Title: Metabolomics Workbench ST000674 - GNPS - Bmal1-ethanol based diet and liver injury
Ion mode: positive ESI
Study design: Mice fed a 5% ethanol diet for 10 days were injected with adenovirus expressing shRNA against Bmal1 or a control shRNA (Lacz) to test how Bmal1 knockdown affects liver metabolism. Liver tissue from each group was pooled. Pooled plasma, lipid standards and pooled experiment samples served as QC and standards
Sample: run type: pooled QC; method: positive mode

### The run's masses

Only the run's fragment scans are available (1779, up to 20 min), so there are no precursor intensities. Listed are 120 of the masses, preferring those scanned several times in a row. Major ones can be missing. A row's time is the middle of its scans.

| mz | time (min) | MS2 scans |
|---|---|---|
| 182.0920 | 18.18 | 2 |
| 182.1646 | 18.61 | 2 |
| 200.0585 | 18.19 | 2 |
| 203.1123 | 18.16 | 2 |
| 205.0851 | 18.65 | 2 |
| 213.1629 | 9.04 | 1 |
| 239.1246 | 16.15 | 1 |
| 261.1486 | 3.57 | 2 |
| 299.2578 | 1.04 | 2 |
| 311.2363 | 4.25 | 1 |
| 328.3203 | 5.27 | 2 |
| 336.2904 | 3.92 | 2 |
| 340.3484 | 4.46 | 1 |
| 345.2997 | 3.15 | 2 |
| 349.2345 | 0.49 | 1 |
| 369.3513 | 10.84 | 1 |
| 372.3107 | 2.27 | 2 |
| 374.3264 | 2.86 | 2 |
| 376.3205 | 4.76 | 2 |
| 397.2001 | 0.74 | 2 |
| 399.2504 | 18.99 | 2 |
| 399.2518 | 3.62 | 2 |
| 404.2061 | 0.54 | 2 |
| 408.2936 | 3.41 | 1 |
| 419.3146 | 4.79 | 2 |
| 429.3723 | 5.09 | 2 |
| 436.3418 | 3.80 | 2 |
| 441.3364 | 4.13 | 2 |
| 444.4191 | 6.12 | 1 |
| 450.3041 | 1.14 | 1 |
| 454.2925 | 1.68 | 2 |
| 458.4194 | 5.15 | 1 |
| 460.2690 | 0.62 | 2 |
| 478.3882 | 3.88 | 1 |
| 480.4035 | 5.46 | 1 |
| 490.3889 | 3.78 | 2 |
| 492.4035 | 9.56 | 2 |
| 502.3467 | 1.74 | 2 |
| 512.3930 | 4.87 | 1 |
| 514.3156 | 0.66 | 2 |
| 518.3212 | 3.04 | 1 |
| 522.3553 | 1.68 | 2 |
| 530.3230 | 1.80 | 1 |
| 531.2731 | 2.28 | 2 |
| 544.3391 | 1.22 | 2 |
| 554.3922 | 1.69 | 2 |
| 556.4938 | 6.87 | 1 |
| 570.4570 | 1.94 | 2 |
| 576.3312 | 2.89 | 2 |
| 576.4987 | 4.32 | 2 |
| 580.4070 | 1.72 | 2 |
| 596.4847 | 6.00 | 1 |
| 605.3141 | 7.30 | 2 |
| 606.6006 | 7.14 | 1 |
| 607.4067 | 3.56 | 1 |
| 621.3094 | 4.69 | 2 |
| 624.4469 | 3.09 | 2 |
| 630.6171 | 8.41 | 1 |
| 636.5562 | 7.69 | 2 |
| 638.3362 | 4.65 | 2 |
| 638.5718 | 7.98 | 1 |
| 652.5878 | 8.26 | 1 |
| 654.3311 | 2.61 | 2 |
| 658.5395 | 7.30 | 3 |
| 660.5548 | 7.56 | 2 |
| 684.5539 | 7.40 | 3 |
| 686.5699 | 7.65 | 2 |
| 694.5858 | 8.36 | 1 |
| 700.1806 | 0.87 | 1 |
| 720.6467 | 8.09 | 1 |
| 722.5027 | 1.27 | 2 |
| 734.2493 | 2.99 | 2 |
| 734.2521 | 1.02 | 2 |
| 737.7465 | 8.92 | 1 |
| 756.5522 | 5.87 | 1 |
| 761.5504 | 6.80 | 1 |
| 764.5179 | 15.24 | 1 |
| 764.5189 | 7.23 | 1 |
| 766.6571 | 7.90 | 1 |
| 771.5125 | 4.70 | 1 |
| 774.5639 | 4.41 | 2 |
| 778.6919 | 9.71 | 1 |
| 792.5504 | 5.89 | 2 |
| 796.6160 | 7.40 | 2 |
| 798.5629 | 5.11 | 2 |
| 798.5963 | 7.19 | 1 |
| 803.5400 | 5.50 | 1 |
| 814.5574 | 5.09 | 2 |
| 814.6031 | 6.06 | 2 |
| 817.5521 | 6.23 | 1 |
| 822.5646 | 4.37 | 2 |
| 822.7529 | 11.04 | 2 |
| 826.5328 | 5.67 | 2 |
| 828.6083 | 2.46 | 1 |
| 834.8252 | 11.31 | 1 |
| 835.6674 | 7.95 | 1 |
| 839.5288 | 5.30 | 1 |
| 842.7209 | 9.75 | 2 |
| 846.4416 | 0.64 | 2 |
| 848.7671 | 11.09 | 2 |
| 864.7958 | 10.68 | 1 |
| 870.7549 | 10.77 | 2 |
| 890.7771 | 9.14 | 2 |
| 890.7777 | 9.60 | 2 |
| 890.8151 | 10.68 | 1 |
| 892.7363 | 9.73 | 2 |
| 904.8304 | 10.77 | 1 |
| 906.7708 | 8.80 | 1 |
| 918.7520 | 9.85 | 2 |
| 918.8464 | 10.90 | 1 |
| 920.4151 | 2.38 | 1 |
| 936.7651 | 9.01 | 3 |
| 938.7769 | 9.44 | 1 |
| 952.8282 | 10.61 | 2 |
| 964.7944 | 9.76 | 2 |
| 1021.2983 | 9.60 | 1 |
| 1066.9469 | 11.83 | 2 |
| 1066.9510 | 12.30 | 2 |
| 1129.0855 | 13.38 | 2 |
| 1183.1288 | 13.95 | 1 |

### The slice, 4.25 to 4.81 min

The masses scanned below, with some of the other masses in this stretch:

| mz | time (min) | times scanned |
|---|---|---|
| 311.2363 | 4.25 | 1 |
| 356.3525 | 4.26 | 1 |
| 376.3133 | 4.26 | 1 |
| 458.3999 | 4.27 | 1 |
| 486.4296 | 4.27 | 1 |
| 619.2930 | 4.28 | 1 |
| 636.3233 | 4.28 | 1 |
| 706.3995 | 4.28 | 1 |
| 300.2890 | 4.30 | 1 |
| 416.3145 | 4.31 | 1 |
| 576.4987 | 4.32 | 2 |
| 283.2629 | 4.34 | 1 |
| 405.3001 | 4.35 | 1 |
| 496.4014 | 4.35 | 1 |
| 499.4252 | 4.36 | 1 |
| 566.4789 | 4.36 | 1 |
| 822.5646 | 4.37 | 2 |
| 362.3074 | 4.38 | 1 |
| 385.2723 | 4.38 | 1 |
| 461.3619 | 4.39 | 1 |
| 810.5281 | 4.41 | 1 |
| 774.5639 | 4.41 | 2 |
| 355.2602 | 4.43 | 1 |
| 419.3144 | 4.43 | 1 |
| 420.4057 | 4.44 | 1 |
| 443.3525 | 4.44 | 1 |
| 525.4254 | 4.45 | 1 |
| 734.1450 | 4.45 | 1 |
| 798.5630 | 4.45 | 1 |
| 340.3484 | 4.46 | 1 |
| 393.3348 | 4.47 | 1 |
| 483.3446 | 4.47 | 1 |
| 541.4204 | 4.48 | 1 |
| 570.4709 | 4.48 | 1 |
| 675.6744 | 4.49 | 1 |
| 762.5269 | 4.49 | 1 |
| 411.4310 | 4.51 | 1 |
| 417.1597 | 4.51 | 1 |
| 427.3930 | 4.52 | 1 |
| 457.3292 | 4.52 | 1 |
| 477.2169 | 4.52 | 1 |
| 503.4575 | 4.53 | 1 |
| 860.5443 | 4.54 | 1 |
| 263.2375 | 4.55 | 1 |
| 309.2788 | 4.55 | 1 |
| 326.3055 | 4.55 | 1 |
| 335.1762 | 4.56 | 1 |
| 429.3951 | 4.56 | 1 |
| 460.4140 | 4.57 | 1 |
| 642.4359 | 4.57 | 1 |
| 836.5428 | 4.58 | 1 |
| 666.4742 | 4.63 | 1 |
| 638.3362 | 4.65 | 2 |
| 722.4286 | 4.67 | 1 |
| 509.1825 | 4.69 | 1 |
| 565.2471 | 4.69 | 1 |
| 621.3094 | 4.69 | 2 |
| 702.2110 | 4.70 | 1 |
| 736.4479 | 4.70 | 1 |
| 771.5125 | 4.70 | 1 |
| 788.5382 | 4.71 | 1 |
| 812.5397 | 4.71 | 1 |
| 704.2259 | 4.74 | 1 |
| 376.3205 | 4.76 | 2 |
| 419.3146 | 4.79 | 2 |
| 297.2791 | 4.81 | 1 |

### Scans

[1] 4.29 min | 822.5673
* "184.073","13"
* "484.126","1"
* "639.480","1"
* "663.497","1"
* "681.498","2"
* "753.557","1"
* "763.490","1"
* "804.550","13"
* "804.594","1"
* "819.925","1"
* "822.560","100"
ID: Likely the lipid PC 38:6;O (C46H80NO9P, [M+H]+).
Fragment ions: 184.073 C5H15NO4P+ | 763.490 C43H72O9P+ loss of C3H9N | 804.550 C46H79NO8P+ loss of H2O | 822.560 C46H81NO9P+ precursor

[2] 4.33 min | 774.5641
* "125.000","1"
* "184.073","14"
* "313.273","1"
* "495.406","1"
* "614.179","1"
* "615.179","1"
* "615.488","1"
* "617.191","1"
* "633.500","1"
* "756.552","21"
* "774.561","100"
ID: Likely the lipid PC 34:2;O (C42H80NO9P, [M+H]+).
Fragment ions: 184.073 C5H15NO4P+ | 633.500 C39H70O4P+ | 756.552 C42H79NO8P+ loss of H2O | 774.561 C42H81NO9P+ precursor

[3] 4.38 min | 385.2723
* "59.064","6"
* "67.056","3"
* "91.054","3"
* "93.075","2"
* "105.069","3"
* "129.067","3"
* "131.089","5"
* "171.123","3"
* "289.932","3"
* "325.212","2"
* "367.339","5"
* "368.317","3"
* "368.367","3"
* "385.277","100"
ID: By mass alone: 91.054 C7H7+. Often a marker: 91.054 (benzyl or tropylium); isomers are possible. No formula scored well. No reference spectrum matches.

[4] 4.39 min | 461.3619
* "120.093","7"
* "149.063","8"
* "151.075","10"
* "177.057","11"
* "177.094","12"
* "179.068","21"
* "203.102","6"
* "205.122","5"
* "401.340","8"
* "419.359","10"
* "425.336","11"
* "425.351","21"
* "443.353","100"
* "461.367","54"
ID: Losses from the precursor: H2O to 443.353. No formula scored well. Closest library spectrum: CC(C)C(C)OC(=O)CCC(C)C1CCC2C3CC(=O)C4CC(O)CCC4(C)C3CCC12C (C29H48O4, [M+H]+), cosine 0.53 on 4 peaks; too weak to name it.

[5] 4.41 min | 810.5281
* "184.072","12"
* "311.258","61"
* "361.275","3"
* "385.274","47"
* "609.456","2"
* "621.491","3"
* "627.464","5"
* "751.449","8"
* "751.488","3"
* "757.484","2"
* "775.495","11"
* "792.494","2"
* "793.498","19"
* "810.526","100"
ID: Likely formula C44H73O10P ([M+NH4]+, ion C44H77NO10P+). Class: Glycerophospholipids.
Fragment ions: 311.258 C19H35O3+ | 361.275 C23H37O3+ | 751.488 C42H72O9P+ loss of C2H5NO | 775.495 C44H72O9P+ loss of H2O + NH3 | 793.498 C44H74O10P+ loss of NH3 | 810.526 C44H77NO10P+ precursor

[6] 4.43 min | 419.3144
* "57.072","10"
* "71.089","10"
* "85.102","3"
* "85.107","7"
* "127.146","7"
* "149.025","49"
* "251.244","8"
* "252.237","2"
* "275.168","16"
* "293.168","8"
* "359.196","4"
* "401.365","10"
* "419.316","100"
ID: Composition C26H43O4+; not identified further. This scan alone may not settle the call.

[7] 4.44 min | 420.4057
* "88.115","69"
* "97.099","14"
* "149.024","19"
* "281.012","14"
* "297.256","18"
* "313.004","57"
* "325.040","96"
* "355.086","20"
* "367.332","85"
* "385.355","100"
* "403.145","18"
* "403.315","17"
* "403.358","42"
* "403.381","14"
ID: Losses from the precursor: NH3 to 403.381. No formula scored well. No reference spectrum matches.

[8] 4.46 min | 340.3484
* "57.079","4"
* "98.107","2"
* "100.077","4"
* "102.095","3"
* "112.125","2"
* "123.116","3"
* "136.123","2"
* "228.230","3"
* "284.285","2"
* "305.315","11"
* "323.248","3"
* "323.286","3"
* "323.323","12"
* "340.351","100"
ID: Losses from the precursor: NH3 to 323.323. By mass alone: 100.077 C5H10NO+. No formula scored well. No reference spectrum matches.

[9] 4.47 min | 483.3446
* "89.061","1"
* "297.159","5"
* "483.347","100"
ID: Composition C29H48NaO4+; not identified further. This ion alone may not settle the call.

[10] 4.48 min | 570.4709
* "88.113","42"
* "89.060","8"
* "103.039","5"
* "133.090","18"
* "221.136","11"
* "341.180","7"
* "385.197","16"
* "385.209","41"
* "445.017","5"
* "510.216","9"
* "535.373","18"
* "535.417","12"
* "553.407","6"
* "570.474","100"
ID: Ion formula probably C33H64NO6+. The call may need more than this one scan.

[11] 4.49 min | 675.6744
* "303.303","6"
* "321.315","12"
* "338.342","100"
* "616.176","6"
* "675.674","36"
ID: Composition C44H87N2O2+; not identified further.
Fragment ions: 303.303 C17H39N2O2+ | 321.315 C22H41O+ | 338.342 C22H44NO+ | 675.674 C44H87N2O2+ precursor

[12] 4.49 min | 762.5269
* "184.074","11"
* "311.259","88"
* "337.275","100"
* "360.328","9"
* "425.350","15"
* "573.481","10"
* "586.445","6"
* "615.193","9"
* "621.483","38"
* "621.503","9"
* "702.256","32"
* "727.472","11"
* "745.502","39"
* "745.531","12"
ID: Composition C40H77NO10P+; not identified further.
Fragment ions: 184.074 C5H15NO4P+ | 311.259 C19H35O3+ | 337.275 C21H37O3+ | 360.328 C24H42NO+ | 586.445 C29H65NO8P+ | 621.503 C38H70O4P+ | 745.502 C40H74O10P+ loss of NH3 | 745.531 C40H76NO9P+•

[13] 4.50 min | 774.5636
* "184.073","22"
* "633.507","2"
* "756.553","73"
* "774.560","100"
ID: Tentatively the lipid PC 34:2;O (C42H80NO9P, [M+H]+). This scan alone may not settle the call.
Fragment ions: 184.073 C5H15NO4P+ | 756.553 C42H79NO8P+ loss of H2O | 774.560 C42H81NO9P+ precursor

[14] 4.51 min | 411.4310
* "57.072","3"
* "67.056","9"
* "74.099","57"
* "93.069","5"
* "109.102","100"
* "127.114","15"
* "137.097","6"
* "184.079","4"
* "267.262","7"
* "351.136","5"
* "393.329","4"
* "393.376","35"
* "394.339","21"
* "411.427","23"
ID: Ion formula probably C26H55N2O+. This scan alone may not settle the call.

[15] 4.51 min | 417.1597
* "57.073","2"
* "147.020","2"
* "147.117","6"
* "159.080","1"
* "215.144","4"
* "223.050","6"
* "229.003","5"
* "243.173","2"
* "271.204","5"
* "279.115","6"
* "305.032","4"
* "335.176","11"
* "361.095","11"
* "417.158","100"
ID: [M+H]+ of C19H30O6P2, probably CC(C)(C)c1ccc(OP2OCC3(COP(O)OC3)CO2)c(C(C)(C)C)c1.
Fragment ions: 147.020 C5H8O3P+ | 147.117 C11H15+ | 215.144 C15H19O+ | 223.050 C4H17O6P2+ | 229.003 C5H11O6P2+ (piece *OP1OCC2(COP(O)OC2)CO1) | 279.115 C15H20O3P+ | 335.176 C19H28O3P+ loss of H3O3P | 361.095 C15H23O6P2+ loss of C4H8 | 417.158 C19H31O6P2+ precursor
Chance of each structure for C19H30O6P2 [M+H]+: CC(C)(C)c1ccc(OP2OCC3(COP(O)OC3)CO2)c(C(C)(C)C)c1: 0.79 | not listed: 0.21

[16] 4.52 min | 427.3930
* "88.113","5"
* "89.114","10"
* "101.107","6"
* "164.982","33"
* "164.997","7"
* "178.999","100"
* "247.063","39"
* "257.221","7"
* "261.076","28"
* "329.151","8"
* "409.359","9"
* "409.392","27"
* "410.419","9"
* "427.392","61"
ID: By mass alone: 101.107 C5H13N2+, 88.113 C5H14N+. No formula scored well. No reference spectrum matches.

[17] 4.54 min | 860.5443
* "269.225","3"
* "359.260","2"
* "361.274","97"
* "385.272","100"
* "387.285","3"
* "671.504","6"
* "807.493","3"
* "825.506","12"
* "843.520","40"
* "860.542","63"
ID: Ion formula probably C48H79NO10P+.
Fragment ions: 361.274 C23H37O3+ | 825.506 C48H74O9P+ loss of H2O + NH3 | 843.520 C48H76O10P+ loss of NH3 | 860.542 C48H79NO10P+ precursor

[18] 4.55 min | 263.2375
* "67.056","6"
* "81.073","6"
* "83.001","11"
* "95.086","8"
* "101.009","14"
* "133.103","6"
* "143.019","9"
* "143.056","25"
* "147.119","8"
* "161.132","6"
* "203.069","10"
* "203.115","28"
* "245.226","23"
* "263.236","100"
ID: Ion formula probably C18H31O+.

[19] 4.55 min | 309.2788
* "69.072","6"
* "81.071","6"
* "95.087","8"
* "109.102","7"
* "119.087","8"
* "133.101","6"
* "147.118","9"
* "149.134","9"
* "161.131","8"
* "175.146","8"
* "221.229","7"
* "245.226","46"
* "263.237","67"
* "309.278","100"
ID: Composition C20H37O2+; not identified further.
Fragment ions: 109.102 C8H13+ | 119.087 C9H11+ | 133.101 C10H13+ | 147.118 C11H15+ | 149.134 C11H17+ | 245.226 C18H29+ | 263.237 C18H31O+ loss of C2H6O | 309.278 C20H37O2+ precursor

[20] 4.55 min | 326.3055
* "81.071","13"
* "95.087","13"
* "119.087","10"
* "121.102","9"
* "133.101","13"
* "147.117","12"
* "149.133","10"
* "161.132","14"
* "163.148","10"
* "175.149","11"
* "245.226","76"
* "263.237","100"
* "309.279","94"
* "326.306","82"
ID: Likely formula C20H36O2 ([M+NH4]+, ion C20H40NO2+). Class: Fatty Acyls.
Fragment ions: 95.087 C7H11+ | 119.087 C9H11+ | 121.102 C9H13+ | 133.101 C10H13+ | 147.117 C11H15+ | 149.133 C11H17+ | 163.148 C12H19+ | 175.149 C13H19+ | 245.226 C18H29+ | 263.237 C18H31O+ | 309.279 C20H37O2+ loss of NH3 | 326.306 C20H40NO2+ precursor

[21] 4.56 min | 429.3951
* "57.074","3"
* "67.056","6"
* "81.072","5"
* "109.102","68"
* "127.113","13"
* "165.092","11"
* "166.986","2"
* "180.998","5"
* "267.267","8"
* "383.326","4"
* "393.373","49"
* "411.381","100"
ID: By mass alone: 165.092 C10H13O2+, 109.102 C8H13+. No formula scored well. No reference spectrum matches.

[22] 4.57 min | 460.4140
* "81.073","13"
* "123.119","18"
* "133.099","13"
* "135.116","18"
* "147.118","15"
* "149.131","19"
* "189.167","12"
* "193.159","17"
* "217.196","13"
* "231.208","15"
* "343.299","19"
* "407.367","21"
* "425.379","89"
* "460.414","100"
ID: Ion formula probably C30H54NO2+. The call may need more than this one scan.
Fragment ions: 147.118 C11H15+ | 193.159 C13H21O+ | 217.196 C16H25+ | 343.299 C24H39O+ | 407.367 C30H47+ loss of 2 H2O + NH3 | 425.379 C30H49O+ loss of H2O + NH3 | 460.414 C30H54NO2+ precursor

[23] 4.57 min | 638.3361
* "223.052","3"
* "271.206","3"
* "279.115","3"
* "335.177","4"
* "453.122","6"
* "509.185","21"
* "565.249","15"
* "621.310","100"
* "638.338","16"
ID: Ion formula probably C33H54NO7P2+.
Fragment ions: 453.122 C21H27O7P2+ | 509.185 C25H35O7P2+ | 565.249 C29H43O7P2+ loss of C4H11N | 621.310 C33H51O7P2+ loss of NH3 | 638.338 C33H54NO7P2+ precursor
Chance of each structure for C33H50O7P2 [M+NH4]+: CC(C)(C)c1ccc(OP2OCC3(CO2)COP(=O)(Oc2ccc(C(C)(C)C)cc2C(C)(C)C)OC3)c(C(C)(C)C)c1: 0.39 | not listed: 0.61

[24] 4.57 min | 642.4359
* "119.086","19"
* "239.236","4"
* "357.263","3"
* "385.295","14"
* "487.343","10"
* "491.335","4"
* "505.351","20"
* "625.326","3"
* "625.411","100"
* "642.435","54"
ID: Losses from the precursor: NH3 to 625.411. Tentative formulas, best first: C38H60NO7+, score 0.85. If right, neutral C38H56O7, [M+NH4]+. If C38H60NO7+: fragments: 625.411 C38H57O7+, 505.351 C30H49O6+, 487.343 C30H47O5+, 385.295 C22H41O5+, 119.086 C9H11+. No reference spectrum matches.

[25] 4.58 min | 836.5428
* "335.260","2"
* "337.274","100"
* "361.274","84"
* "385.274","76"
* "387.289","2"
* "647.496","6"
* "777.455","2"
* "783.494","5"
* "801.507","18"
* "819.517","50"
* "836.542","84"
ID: Likely formula C46H75O10P ([M+NH4]+, ion C46H79NO10P+).
Fragment ions: 337.274 C21H37O3+ | 361.274 C23H37O3+ | 783.494 C46H72O8P+ loss of 2 H2O + NH3 | 801.507 C46H74O9P+ loss of H2O + NH3 | 819.517 C46H76O10P+ loss of NH3 | 836.542 C46H79NO10P+ precursor

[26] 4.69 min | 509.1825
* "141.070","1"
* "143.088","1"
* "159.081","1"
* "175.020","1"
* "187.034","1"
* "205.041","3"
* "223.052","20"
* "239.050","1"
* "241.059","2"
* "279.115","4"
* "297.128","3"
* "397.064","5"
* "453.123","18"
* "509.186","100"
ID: Likely metal adduct ion.

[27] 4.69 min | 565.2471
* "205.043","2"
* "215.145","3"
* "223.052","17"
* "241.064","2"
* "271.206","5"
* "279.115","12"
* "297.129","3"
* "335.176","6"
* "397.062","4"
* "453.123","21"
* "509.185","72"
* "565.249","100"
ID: Ion formula probably C29H43O7P2+.
Fragment ions: 223.052 C11H12O3P+ | 271.206 C19H27O+ | 279.115 C15H20O3P+ | 397.062 C17H19O7P2+ | 453.123 C21H27O7P2+ | 509.185 C25H35O7P2+ loss of C4H8 | 565.249 C29H43O7P2+ precursor

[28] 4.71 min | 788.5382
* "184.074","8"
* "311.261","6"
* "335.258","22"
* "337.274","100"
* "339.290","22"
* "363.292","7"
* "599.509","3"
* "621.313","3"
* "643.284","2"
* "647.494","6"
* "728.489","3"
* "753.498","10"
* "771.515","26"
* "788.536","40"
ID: Likely formula C42H75O10P ([M+NH4]+, ion C42H79NO10P+).
Fragment ions: 184.074 C5H15NO4P+ | 335.258 C21H35O3+ | 337.274 C21H37O3+ | 339.290 C21H39O3+ | 647.494 C39H67O7+ | 771.515 C42H76O10P+ loss of NH3 | 788.536 C42H79NO10P+ precursor

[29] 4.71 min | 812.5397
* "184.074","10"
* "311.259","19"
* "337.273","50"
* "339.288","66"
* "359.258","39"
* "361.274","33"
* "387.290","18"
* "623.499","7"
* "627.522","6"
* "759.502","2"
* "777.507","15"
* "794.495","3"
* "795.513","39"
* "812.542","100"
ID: Ion formula probably C44H79NO10P+.
Fragment ions: 184.074 C5H15NO4P+ | 311.259 C19H35O3+ | 337.273 C21H37O3+ | 339.288 C21H39O3+ | 359.258 C23H35O3+ | 361.274 C23H37O3+ | 387.290 C25H39O3+ | 627.522 C37H71O7+ | 777.507 C44H74O9P+ loss of H2O + NH3 | 812.542 C44H79NO10P+ precursor

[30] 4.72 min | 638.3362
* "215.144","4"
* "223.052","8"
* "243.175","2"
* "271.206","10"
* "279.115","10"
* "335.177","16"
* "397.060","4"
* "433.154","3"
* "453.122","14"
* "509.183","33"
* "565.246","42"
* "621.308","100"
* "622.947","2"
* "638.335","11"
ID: Ion formula probably C33H54NO7P2+.
Fragment ions: 215.144 C15H19O+ | 223.052 C11H12O3P+ | 271.206 C19H27O+ | 279.115 C15H20O3P+ | 397.060 C17H19O7P2+ | 453.122 C21H27O7P2+ | 509.183 C25H35O7P2+ | 565.246 C29H43O7P2+ loss of C4H11N | 621.308 C33H51O7P2+ loss of NH3 | 638.335 C33H54NO7P2+ precursor
Chance of each structure for C33H50O7P2 [M+NH4]+: CC(C)(C)c1ccc(OP2OCC3(CO2)COP(=O)(Oc2ccc(C(C)(C)C)cc2C(C)(C)C)OC3)c(C(C)(C)C)c1: 0.39 | not listed: 0.61

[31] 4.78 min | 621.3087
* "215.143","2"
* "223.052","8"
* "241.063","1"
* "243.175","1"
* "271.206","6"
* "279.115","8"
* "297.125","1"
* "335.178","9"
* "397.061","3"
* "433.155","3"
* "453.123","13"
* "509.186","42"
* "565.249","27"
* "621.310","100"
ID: Likely formula C33H50O7P2 ([M+H]+, ion C33H51O7P2+).
Fragment ions: 215.143 C15H19O+ | 223.052 C11H12O3P+ | 271.206 C19H27O+ | 279.115 C15H20O3P+ | 397.061 C17H19O7P2+ | 433.155 C19H31O7P2+ | 453.123 C21H27O7P2+ | 509.186 C25H35O7P2+ | 565.249 C29H43O7P2+ loss of C4H8 | 621.310 C33H51O7P2+ precursor

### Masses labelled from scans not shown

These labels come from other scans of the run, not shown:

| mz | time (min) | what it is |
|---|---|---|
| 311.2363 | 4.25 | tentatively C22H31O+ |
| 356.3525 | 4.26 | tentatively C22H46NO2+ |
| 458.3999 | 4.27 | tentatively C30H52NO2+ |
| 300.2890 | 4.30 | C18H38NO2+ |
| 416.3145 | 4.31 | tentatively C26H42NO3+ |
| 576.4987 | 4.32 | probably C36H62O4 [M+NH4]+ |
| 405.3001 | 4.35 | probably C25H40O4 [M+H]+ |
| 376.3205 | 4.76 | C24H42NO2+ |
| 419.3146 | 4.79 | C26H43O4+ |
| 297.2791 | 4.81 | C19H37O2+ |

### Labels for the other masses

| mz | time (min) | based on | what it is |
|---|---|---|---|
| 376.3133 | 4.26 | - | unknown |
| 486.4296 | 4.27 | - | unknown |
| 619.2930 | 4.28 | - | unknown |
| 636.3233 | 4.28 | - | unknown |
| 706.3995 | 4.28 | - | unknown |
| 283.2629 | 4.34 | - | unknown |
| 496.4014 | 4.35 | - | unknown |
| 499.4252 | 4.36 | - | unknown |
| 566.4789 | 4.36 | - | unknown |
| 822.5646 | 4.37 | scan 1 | likely PC 38:6;O, C46H80NO9P [M+H]+ |
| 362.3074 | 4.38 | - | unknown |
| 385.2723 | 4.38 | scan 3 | unknown |
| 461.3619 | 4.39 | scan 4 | unknown |
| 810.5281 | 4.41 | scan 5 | probably C44H73O10P [M+NH4]+ |
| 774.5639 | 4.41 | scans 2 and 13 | likely PC 34:2;O, C42H80NO9P [M+H]+ |
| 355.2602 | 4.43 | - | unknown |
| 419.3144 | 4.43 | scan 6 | probably C26H43O4+ |
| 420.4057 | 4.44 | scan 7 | unknown |
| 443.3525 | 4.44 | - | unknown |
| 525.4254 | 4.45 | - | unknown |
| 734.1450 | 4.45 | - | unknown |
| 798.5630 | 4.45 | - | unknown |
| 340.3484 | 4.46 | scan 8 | unknown |
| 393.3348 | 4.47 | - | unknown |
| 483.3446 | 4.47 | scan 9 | probably C29H48NaO4+ |
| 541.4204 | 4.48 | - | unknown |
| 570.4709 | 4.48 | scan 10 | tentatively C33H64NO6+ |
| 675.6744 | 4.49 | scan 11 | C44H87N2O2+ |
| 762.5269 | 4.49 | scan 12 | C40H77NO10P+ |
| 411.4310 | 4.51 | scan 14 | tentatively C26H55N2O+ |
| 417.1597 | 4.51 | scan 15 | likely CC(C)(C)c1ccc(OP2OCC3(COP(O)OC3)CO2)c(C(C)(C)C)c1, C19H30O6P2 [M+H]+, usually a lab contaminant |
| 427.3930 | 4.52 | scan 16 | unknown |
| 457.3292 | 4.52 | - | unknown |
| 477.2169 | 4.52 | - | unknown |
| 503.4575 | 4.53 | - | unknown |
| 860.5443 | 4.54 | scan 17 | tentatively C48H79NO10P+ |
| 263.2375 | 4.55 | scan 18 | tentatively C18H31O+ |
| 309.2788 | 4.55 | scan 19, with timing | probably [M+H]+ of the molecule that gives 326.3055 (C20H36O2) |
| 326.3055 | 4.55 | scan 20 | probably C20H36O2 [M+NH4]+ |
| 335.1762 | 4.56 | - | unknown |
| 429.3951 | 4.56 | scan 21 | unknown |
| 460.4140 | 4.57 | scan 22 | tentatively C30H54NO2+ |
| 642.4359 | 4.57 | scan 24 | unknown |
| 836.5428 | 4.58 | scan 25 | probably C46H75O10P [M+NH4]+ |
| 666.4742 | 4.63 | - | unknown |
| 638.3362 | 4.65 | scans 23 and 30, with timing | probably [M+NH4]+ of the molecule that gives 621.3094 (C33H50O7P2) |
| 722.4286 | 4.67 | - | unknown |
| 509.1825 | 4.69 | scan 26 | probably a metal adduct ion |
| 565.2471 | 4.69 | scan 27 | tentatively C29H43O7P2+ |
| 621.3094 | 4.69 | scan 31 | probably C33H50O7P2 [M+H]+ |
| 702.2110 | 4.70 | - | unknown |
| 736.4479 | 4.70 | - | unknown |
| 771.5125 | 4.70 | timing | probably [M+H]+ of the molecule that gives 788.5382 (C42H75O10P) |
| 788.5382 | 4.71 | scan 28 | probably C42H75O10P [M+NH4]+ |
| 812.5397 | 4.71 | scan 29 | tentatively C44H79NO10P+ |
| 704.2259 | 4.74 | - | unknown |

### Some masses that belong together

- At 4.55 min, 2 masses probably come from one molecule, C20H36O2: 326.3055 [M+NH4]+ and 309.2788 [M+H]+.
- At 4.69 min, 2 masses probably come from one molecule, C33H50O7P2: 621.3094 [M+H]+ and 638.3362 [M+NH4]+.
- At 4.71 min, 2 masses probably come from one molecule, C42H75O10P: 788.5382 [M+NH4]+ and 771.5125 [M+H]+.